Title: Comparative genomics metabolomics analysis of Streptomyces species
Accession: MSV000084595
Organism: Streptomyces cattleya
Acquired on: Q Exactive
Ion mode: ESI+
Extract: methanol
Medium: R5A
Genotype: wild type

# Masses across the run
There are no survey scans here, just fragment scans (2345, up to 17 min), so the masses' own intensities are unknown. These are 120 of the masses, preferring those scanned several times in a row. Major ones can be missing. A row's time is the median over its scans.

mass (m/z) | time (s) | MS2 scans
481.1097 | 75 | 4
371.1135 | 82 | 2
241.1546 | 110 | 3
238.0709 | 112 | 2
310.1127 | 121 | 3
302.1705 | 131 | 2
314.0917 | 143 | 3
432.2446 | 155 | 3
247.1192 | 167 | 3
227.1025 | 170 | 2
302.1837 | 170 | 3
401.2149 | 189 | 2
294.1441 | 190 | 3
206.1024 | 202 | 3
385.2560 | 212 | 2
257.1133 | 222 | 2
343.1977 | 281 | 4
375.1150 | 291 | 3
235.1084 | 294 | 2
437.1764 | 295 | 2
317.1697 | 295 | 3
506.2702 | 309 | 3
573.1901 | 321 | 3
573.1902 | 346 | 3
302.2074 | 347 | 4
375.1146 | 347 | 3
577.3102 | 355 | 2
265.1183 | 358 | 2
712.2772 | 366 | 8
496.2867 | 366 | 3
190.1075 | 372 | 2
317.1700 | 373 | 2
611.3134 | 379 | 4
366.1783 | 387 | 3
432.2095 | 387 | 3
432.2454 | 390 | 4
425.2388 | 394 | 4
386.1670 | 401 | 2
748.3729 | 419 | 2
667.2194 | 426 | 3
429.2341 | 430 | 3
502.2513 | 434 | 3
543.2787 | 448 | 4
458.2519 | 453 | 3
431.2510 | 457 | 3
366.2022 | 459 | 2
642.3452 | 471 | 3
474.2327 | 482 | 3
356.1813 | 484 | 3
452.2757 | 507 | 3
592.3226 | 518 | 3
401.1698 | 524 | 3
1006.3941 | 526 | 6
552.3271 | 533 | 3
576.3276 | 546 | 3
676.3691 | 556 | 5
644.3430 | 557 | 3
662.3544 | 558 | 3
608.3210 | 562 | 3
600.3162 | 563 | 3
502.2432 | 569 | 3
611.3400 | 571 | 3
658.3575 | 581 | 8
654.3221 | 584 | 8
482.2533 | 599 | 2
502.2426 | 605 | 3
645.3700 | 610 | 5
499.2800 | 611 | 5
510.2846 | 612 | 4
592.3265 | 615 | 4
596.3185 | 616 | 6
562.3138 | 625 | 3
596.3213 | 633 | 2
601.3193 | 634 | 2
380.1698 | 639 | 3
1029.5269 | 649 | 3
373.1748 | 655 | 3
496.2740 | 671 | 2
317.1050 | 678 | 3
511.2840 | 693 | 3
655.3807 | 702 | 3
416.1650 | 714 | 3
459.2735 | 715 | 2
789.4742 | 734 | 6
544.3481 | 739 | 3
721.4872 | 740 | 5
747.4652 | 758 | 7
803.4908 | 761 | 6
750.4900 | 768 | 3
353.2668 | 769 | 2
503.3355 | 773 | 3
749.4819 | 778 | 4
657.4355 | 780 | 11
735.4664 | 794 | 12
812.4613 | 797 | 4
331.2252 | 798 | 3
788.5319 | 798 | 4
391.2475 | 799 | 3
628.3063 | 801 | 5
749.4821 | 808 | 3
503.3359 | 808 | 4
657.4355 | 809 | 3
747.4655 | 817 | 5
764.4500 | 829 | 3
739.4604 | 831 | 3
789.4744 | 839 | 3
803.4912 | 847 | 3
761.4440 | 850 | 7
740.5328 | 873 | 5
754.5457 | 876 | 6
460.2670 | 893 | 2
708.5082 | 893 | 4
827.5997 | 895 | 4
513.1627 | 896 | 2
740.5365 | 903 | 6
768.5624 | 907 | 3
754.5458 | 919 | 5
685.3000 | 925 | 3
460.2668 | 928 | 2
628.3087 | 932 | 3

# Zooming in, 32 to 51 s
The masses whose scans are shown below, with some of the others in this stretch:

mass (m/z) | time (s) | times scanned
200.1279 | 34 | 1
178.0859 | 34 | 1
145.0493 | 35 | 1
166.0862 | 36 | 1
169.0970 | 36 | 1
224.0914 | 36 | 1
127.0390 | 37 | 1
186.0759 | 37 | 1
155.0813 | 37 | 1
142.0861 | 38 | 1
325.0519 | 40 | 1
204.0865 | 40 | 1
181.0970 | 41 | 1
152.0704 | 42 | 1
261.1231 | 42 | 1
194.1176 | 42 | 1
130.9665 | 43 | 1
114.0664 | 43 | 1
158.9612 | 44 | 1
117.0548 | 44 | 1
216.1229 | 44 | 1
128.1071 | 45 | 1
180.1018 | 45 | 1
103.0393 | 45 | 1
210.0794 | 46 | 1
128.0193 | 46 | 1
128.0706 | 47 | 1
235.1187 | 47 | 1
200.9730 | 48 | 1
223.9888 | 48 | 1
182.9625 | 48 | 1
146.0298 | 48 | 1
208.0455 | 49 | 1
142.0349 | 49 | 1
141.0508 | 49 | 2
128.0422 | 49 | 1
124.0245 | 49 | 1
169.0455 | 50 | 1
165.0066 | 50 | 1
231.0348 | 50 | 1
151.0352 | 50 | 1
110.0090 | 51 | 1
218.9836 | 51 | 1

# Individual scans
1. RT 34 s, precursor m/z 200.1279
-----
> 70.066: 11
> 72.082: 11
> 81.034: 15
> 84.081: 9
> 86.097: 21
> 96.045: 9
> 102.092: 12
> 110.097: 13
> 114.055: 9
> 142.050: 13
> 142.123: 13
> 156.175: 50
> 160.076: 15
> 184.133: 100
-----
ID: Ion formula C10H18NO3+; adduct and structure open.

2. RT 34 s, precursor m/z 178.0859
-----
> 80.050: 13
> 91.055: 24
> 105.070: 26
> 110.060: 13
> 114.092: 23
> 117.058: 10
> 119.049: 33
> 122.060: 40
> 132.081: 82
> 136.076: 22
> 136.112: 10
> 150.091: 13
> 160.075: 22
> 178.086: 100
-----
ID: Ion formula C10H12NO2+; adduct and structure open.
Peak assignments: 80.050 C5H6N+ (C5H6O2 lost); 91.055 C7H7+ (C3H5NO2 lost); 105.070 C8H9+ (C2H3NO2 lost); 110.060 C6H8NO+ (C4H4O lost); 117.058 C8H7N+•; 119.049 C8H7O+ (C2H5NO lost); 122.060 C7H8NO+ (C3H4O lost); 132.081 C9H10N+ (CH2O2 lost); 136.076 C8H10NO+ (C2H2O lost); 150.091 C9H12NO+ (CO lost); 160.075 C10H10NO+ (H2O lost); 178.086 C10H12NO2+ (precursor)

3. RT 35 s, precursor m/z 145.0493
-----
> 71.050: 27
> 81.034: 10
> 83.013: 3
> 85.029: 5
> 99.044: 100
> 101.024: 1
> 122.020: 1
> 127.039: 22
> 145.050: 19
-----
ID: Ion formula C6H9O4+; adduct and structure open.
Peak assignments: 71.050 C4H7O+ (C2H2O3 lost); 81.034 C5H5O+ (CH2O2 + H2O lost); 85.029 C4H5O2+ (C2H4O2 lost); 99.044 C5H7O2+ (CH2O2 lost); 127.039 C6H7O3+ (H2O lost); 145.050 C6H9O4+ (precursor)

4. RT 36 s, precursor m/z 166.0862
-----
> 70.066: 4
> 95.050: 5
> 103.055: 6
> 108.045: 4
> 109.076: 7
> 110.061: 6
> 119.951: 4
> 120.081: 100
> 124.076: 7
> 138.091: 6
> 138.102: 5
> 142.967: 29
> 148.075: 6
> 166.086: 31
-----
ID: Ion formula C9H12NO2+; adduct and structure open.
Peak assignments: 70.066 C4H8N+ (C5H4O2 lost); 95.050 C6H7O+ (C3H5NO lost); 103.055 C8H7+ (CH5NO2 lost); 108.045 C6H6NO+ (C3H6O lost); 110.061 C6H8NO+ (C3H4O lost); 120.081 C8H10N+ (CH2O2 lost); 124.076 C7H10NO+ (C2H2O lost); 138.091 C8H12NO+ (CO lost); 148.075 C9H10NO+ (H2O lost); 166.086 C9H12NO2+ (precursor)

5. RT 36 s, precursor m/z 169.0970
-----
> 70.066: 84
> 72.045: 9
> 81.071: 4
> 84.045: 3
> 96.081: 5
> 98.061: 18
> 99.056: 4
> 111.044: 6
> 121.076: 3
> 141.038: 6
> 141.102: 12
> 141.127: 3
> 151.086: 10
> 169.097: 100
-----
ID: [M+H]+ of C8H12N2O2; best candidate, uncertain: Cyclo(-Ala-Pro), CC1N=C(O)C2CCCN2C1=O. Class: Carboxylic acids and derivatives.
Peak assignments: 70.066 C4H8N+ (C4H5NO2 lost); 72.045 C3H6NO+ (C5H7NO lost); 81.071 C6H9+ (C2H4N2O2 lost); 96.081 C6H10N+ (C2H3NO2 lost); 98.061 C5H8NO+ (C3H5NO lost); 99.056 C4H7N2O+ (C4H6O lost); 111.044 C6H7O2+ (C2H6N2 lost); 121.076 C7H9N2+ (CH4O2 lost); 141.102 C7H13N2O+ (CO lost); 151.086 C8H11N2O+ (H2O lost); 169.097 C8H13N2O2+ (precursor)
Candidates for C8H12N2O2 [M+H]+, with the chance of each: 0.69 Cyclo(-Ala-Pro), CC1N=C(O)C2CCCN2C1=O; 0.31 not listed

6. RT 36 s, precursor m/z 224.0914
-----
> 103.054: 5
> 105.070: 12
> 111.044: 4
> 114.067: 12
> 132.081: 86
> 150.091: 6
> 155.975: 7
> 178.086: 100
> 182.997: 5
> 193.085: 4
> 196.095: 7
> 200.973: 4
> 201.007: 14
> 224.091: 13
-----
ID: C11H14NO4+; most likely C11H13NO4 as [M+H]+. No structure assigned.
Peak assignments: 103.054 C8H7+; 105.070 C8H9+; 132.081 C9H10N+ (C2H4O4 lost); 150.091 C9H12NO+ (C2H2O3 lost); 178.086 C10H12NO2+ (CH2O2 lost); 224.091 C11H14NO4+ (precursor)
Candidates for C11H13NO4 [M+H]+, with the chance of each: 0.25 2-(carboxymethylamino)-3-phenylpropanoic acid, O=C(O)CNC(Cc1ccccc1)C(=O)O; 0.75 not listed

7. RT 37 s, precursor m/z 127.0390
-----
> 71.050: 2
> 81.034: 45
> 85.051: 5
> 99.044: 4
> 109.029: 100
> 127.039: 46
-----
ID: Ion formula C6H7O3+; adduct and structure open.
Peak assignments: 81.034 C5H5O+ (CH2O2 lost); 99.044 C5H7O2+ (CO lost); 109.029 C6H5O2+ (H2O lost); 127.039 C6H7O3+ (precursor)

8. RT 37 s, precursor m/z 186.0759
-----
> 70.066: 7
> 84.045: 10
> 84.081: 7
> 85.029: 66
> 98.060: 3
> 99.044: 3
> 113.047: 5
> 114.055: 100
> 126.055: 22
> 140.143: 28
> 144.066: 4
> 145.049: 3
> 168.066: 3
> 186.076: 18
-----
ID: Ion formula C8H12NO4+; adduct and structure open.
Peak assignments: 70.066 C4H8N+; 84.045 C4H6NO+; 84.081 C5H10N+; 85.029 C4H5O2+; 114.055 C5H8NO2+ (C3H4O2 lost); 126.055 C6H8NO2+ (C2H4O2 lost); 144.066 C6H10NO3+ (C2H2O lost); 186.076 C8H12NO4+ (precursor)

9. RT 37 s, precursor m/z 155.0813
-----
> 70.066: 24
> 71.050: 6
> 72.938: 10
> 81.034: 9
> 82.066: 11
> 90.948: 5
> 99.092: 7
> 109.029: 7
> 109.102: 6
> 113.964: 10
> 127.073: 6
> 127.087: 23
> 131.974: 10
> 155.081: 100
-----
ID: Ion formula C7H11N2O2+; adduct and structure open.
Peak assignments: 70.066 C4H8N+ (C3H3NO2 lost); 71.050 C4H7O+ (C3H4N2O lost); 81.034 C5H5O+ (C2H6N2O lost); 82.066 C5H8N+ (C2H3NO2 lost); 99.092 C5H11N2+ (C2O2 lost); 109.029 C6H5O2+ (CH6N2 lost); 127.087 C6H11N2O+ (CO lost); 155.081 C7H11N2O2+ (precursor)
Candidates for C7H10N2O2 [M+H]+, with the chance of each: 0.04 3-propylidenepiperazine-2,5-dione, CCC=C1NC(=O)CNC1=O; 0.03 3-propan-2-ylidenepiperazine-2,5-dione, CC(C)=C1NC(=O)CNC1=O; 0.03 Cyclo-prolylglycine, O=C1NCC(=O)N2CCCC12; 0.90 not listed

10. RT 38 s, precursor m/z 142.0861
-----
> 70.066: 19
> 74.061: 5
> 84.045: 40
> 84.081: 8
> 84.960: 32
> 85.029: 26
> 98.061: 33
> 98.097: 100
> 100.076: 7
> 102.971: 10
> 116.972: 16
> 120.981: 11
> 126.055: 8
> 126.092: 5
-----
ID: Ion formula C7H12NO2+; adduct and structure open.
Peak assignments: 70.066 C4H8N+ (C3H4O2 lost); 74.061 C3H8NO+ (C4H4O lost); 84.045 C4H6NO+ (C3H6O lost); 84.081 C5H10N+ (C2H2O2 lost); 85.029 C4H5O2+ (C3H7N lost); 98.061 C5H8NO+ (C2H4O lost); 98.097 C6H12N+ (CO2 lost); 100.076 C5H10NO+ (C2H2O lost); 126.055 C6H8NO2+ (CH4 lost)

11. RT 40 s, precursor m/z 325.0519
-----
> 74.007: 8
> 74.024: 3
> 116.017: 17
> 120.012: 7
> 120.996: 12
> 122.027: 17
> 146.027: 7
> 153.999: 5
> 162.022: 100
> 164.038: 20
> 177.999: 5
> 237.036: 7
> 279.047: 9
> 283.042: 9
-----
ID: [M+H]+, C10H16N2O6S2, CC(=O)NC(CSSCC(NC(C)=O)C(=O)O)C(=O)O, N,N'-Diacetyl-L-cystine [level 2] Isomers are not excluded.
Peak assignments: 74.007 C2H4NS+; 74.024 C2H4NO2+; 116.017 C4H6NOS+; 120.012 C3H6NO2S+; 120.996 C3H5O3S+; 122.027 C3H8NO2S+; 146.027 C5H8NO2S+; 153.999 C3H8NO2S2+; 162.022 C5H8NO3S+ (*SCC(NC(C)=O)C(=O)O); 164.038 C5H10NO3S+ (*SCC(NC(C)=O)C(=O)O); 177.999 C5H8NO2S2+; 237.036 C7H13N2O3S2+ (C3H4O3 lost); 279.047 C9H15N2O4S2+ (CH2O2 lost); 283.042 C8H15N2O5S2+ (C2H2O lost)

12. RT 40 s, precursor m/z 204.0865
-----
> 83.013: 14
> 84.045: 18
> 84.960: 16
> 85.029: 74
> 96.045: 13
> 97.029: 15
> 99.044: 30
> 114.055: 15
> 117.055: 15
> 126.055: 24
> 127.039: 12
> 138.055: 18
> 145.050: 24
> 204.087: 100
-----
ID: Ion formula C8H14NO5+; adduct and structure open.
Peak assignments: 83.013 C4H3O2+; 84.045 C4H6NO+; 85.029 C4H5O2+; 96.045 C5H6NO+; 97.029 C5H5O2+; 99.044 C5H7O2+; 114.055 C5H8NO2+ (C3H6O3 lost); 117.055 C5H9O3+ (C3H5NO2 lost); 126.055 C6H8NO2+ (C2H6O3 lost); 127.039 C6H7O3+ (C2H7NO2 lost); 138.055 C7H8NO2+; 145.050 C6H9O4+ (C2H5NO lost); 204.087 C8H14NO5+ (precursor)
Candidates, with the chance of each: 0.15 CC1=NC2C(O1)OC(CO)C(O)C2O as [M+H]+; 0.05 N-Acetyl-glucopyranosylamine, CC(=O)NC1OC(CO)C(O)C(O)C1O as [M+H-H2O]+; 0.80 not listed

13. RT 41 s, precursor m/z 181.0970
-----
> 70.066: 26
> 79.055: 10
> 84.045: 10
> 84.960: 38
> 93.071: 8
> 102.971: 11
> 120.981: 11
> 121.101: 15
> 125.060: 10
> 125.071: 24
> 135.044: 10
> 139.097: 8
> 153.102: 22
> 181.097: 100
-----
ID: Ion formula probably C9H13N2O2+.
Peak assignments: 70.066 C4H8N+; 79.055 C6H7+; 84.045 C4H6NO+ (C5H7NO lost); 93.071 C7H9+ (C2H4N2O2 lost); 125.060 C7H9O2+ (C2H4N2 lost); 125.071 C6H9N2O+ (C3H4O lost); 135.044 C8H7O2+ (CH6N2 lost); 153.102 C8H13N2O+ (CO lost); 181.097 C9H13N2O2+ (precursor)

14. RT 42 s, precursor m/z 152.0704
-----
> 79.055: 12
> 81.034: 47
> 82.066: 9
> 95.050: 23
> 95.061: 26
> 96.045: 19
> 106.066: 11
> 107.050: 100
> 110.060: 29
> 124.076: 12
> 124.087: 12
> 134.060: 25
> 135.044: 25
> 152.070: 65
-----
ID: Ion formula C8H10NO2+; adduct and structure open.
Peak assignments: 79.055 C6H7+ (C2H3NO2 lost); 81.034 C5H5O+ (C3H5NO lost); 82.066 C5H8N+ (C3H2O2 lost); 95.050 C6H7O+ (C2H3NO lost); 96.045 C5H6NO+ (C3H4O lost); 106.066 C7H8N+ (CH2O2 lost); 107.050 C7H7O+ (CH3NO lost); 110.060 C6H8NO+ (C2H2O lost); 124.076 C7H10NO+ (CO lost); 134.060 C8H8NO+ (H2O lost); 135.044 C8H7O2+ (NH3 lost); 152.070 C8H10NO2+ (precursor)

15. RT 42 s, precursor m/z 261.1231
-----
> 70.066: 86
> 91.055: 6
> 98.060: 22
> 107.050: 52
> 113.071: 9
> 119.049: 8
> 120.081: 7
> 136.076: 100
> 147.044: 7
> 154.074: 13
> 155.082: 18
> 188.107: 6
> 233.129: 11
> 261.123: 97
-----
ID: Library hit: cyclo(tyrosyl-prolyl); C14H16N2O3; [M+H]+; O=C1C(Cc2ccc(O)cc2)N=C(O)C2CCCN12.
Peak assignments: 70.066 C4H8N+ pyrrolinium (proline/pyrrolidine immonium); 98.060 C5H8NO+; 107.050 C7H7O+ hydroxybenzyl; 113.071 C5H9N2O+; 119.049 C8H7O+; 136.076 C8H10NO+ tyrosine immonium; 147.044 C9H7O2+; 154.074 C7H10N2O2+•; 155.082 C7H11N2O2+ (*C1N=C(O)C2CCCN2C1=O); 188.107 C12H14NO+ (C2H3NO2 lost); 233.129 C13H17N2O2+ (CO lost); 261.123 C14H17N2O3+ (precursor)

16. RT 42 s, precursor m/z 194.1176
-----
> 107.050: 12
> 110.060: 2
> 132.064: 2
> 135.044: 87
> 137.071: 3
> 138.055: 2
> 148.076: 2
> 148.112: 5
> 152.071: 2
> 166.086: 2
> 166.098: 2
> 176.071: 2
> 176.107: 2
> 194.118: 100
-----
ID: Ion formula C11H16NO2+; adduct and structure open.
Peak assignments: 107.050 C7H7O+ (C4H9NO lost); 135.044 C8H7O2+ (C3H9N lost); 148.112 C10H14N+ (CH2O2 lost); 194.118 C11H16NO2+ (precursor)

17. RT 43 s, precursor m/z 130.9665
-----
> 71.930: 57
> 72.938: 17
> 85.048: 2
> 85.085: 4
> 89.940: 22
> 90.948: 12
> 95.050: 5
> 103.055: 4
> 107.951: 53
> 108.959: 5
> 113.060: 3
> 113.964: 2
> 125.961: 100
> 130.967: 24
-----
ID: Likely inorganic or metal-containing ion.

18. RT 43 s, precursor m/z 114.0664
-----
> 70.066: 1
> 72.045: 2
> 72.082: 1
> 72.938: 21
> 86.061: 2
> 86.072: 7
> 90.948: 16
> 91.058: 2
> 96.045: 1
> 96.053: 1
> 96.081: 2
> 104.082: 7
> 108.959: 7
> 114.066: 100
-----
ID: Ion formula probably C4H8N3O+. The call may need more than this one scan.

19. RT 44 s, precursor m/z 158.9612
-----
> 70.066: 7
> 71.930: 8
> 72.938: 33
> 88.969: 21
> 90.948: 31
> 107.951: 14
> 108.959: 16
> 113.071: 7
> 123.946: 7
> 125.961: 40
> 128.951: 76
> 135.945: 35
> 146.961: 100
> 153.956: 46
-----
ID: Likely inorganic or metal-containing ion.

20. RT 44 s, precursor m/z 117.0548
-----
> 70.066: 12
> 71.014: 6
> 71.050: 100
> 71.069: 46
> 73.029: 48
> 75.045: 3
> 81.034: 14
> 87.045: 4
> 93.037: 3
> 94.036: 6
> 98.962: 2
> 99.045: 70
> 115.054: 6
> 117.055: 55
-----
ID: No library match. No confident formula. Losses from the precursor: H2O to 99.045, 2 H2O to 81.034, CH2O2 to 71.050. Small ions: 99.045 C5H7O2+.

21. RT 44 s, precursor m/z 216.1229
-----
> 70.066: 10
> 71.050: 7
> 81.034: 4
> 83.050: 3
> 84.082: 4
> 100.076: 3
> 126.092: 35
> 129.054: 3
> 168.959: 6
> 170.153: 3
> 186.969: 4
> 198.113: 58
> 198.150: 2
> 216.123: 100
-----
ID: Ion formula C10H18NO4+; adduct and structure open.
Peak assignments: 70.066 C4H8N+; 71.050 C4H7O+; 81.034 C5H5O+; 83.050 C5H7O+; 84.082 C5H10N+; 100.076 C5H10NO+; 126.092 C7H12NO+ (C3H6O3 lost); 129.054 C6H9O3+ (C4H9NO lost); 198.113 C10H16NO3+ (H2O lost); 216.123 C10H18NO4+ (precursor)

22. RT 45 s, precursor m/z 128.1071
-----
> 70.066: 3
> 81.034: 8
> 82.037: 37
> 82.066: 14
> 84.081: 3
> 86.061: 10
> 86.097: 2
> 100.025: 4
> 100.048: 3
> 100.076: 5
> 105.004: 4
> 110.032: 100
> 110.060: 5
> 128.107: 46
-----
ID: Ion formula probably C7H14NO+. Some main peaks are unassigned, so the spectrum may be mixed.

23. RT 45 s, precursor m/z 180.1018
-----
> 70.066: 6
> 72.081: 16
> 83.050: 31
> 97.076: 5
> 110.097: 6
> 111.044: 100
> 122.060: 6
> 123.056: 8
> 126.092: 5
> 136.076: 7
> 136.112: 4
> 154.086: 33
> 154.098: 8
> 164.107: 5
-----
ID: Ion formula C10H14NO2+; adduct and structure open.
Peak assignments: 70.066 C4H8N+; 72.081 C4H10N+; 83.050 C5H7O+ (C5H7NO lost); 110.097 C7H12N+ (C3H2O2 lost); 111.044 C6H7O2+ (C4H7N lost); 122.060 C7H8NO+ (C3H6O lost); 126.092 C7H12NO+ (C3H2O lost); 136.076 C8H10NO+ (C2H4O lost); 136.112 C9H14N+ (CO2 lost); 154.086 C8H12NO2+ (C2H2 lost)

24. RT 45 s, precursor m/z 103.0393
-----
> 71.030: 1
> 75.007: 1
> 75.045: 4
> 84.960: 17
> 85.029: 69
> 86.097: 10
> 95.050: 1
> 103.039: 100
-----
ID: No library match. No confident formula. Losses from the precursor: H2O to 85.029. Small ions: 85.029 C4H5O2+.

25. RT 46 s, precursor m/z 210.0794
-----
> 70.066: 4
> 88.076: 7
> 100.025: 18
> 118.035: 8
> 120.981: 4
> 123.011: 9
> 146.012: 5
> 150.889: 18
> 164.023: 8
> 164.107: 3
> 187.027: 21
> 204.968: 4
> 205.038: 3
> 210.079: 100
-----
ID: Ion formula probably C7H16NO4S+.

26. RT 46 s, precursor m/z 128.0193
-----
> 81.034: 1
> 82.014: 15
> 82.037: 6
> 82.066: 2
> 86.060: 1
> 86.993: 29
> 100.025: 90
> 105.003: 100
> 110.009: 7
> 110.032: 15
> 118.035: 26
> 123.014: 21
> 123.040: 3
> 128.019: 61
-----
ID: Probably not a sample metabolite as such: magnesium adduct ion, MgC3H6NO3+.

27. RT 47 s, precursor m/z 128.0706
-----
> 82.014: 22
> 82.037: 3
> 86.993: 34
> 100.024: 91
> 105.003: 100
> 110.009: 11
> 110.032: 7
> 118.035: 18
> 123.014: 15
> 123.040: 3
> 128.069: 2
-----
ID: Ion formula probably C6H10NO2+. Some main peaks are unassigned, so the spectrum may be mixed.

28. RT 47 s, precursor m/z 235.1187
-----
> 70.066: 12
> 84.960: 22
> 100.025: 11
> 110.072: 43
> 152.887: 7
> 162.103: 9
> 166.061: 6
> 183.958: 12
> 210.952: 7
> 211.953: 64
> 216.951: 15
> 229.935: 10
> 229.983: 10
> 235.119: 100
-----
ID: Ion formula probably C11H15N4O2+.

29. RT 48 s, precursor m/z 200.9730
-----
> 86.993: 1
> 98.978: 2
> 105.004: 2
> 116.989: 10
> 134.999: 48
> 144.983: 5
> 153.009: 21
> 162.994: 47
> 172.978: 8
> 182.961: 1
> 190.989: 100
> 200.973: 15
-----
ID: Probably not a sample metabolite as such: calcium adduct ion, CaC8H3NO3+.

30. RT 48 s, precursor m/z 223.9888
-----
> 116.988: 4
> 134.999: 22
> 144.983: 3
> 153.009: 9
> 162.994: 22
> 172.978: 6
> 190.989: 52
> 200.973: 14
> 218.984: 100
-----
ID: Likely metal adduct ion.

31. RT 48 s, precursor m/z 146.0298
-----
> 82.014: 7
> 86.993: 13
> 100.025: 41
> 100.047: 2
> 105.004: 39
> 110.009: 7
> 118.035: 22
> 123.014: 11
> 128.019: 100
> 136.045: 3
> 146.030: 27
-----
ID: Probably not a sample metabolite as such: magnesium adduct ion, MgC3H8NO4+.

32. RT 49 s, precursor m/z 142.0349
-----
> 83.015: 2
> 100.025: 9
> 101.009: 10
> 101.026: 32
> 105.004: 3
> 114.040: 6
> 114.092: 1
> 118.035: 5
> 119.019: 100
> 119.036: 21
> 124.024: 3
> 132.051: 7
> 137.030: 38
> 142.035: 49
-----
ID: Probably not a sample metabolite as such: magnesium adduct ion, MgC4H8NO3+.

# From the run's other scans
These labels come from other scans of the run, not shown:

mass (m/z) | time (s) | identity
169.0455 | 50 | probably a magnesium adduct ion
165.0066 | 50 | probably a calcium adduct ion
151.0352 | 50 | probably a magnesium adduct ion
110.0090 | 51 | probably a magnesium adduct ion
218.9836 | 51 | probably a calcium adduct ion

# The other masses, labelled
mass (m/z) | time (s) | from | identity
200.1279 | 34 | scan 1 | probably C10H18NO3+
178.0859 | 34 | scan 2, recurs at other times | C10H12NO2+ (perhaps background, or a peak's tail)
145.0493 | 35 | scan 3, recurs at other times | C6H9O4+ (perhaps background, or a peak's tail)
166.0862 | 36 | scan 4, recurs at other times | C9H12NO2+ (perhaps background, or a peak's tail)
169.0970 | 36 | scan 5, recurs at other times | tentatively Cyclo(-Ala-Pro), C8H12N2O2 [M+H]+ (perhaps background, or a peak's tail)
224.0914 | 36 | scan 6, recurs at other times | probably C11H13NO4 [M+H]+ (perhaps background, or a peak's tail)
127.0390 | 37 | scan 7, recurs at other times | C6H7O3+ (perhaps background, or a peak's tail)
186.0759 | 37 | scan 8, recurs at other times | C8H12NO4+ (perhaps background, or a peak's tail)
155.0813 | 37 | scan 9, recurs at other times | C7H11N2O2+ (perhaps background, or a peak's tail)
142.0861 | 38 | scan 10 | C7H12NO2+
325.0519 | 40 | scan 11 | putatively N,N'-Diacetyl-L-cystine, C10H16N2O6S2 [M+H]+
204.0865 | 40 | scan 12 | C8H14NO5+
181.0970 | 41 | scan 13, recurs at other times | tentatively C9H13N2O2+ (perhaps background, or a peak's tail)
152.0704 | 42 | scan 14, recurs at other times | C8H10NO2+ (perhaps background, or a peak's tail)
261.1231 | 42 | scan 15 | putatively cyclo(tyrosyl-prolyl), C14H16N2O3 [M+H]+
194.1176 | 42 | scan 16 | C11H16NO2+
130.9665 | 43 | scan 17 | probably an inorganic or metal-containing ion
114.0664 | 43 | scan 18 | tentatively C4H8N3O+
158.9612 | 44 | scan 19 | probably an inorganic or metal-containing ion
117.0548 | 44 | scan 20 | unlabelled
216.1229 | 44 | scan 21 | C10H18NO4+
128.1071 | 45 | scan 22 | tentatively C7H14NO+ (the spectrum may be mixed)
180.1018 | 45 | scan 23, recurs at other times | C10H14NO2+ (perhaps background, or a peak's tail)
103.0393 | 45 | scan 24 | unlabelled
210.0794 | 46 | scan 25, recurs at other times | tentatively C7H16NO4S+ (perhaps background, or a peak's tail)
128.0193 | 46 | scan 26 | probably a magnesium adduct ion
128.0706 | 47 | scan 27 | tentatively C6H10NO2+ (the spectrum may be mixed)
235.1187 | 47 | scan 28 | tentatively C11H15N4O2+
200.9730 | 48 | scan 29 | probably a calcium adduct ion
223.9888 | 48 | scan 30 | probably a metal adduct ion
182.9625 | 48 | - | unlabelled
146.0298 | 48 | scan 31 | probably a magnesium adduct ion
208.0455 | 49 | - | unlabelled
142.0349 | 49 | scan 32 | probably a magnesium adduct ion
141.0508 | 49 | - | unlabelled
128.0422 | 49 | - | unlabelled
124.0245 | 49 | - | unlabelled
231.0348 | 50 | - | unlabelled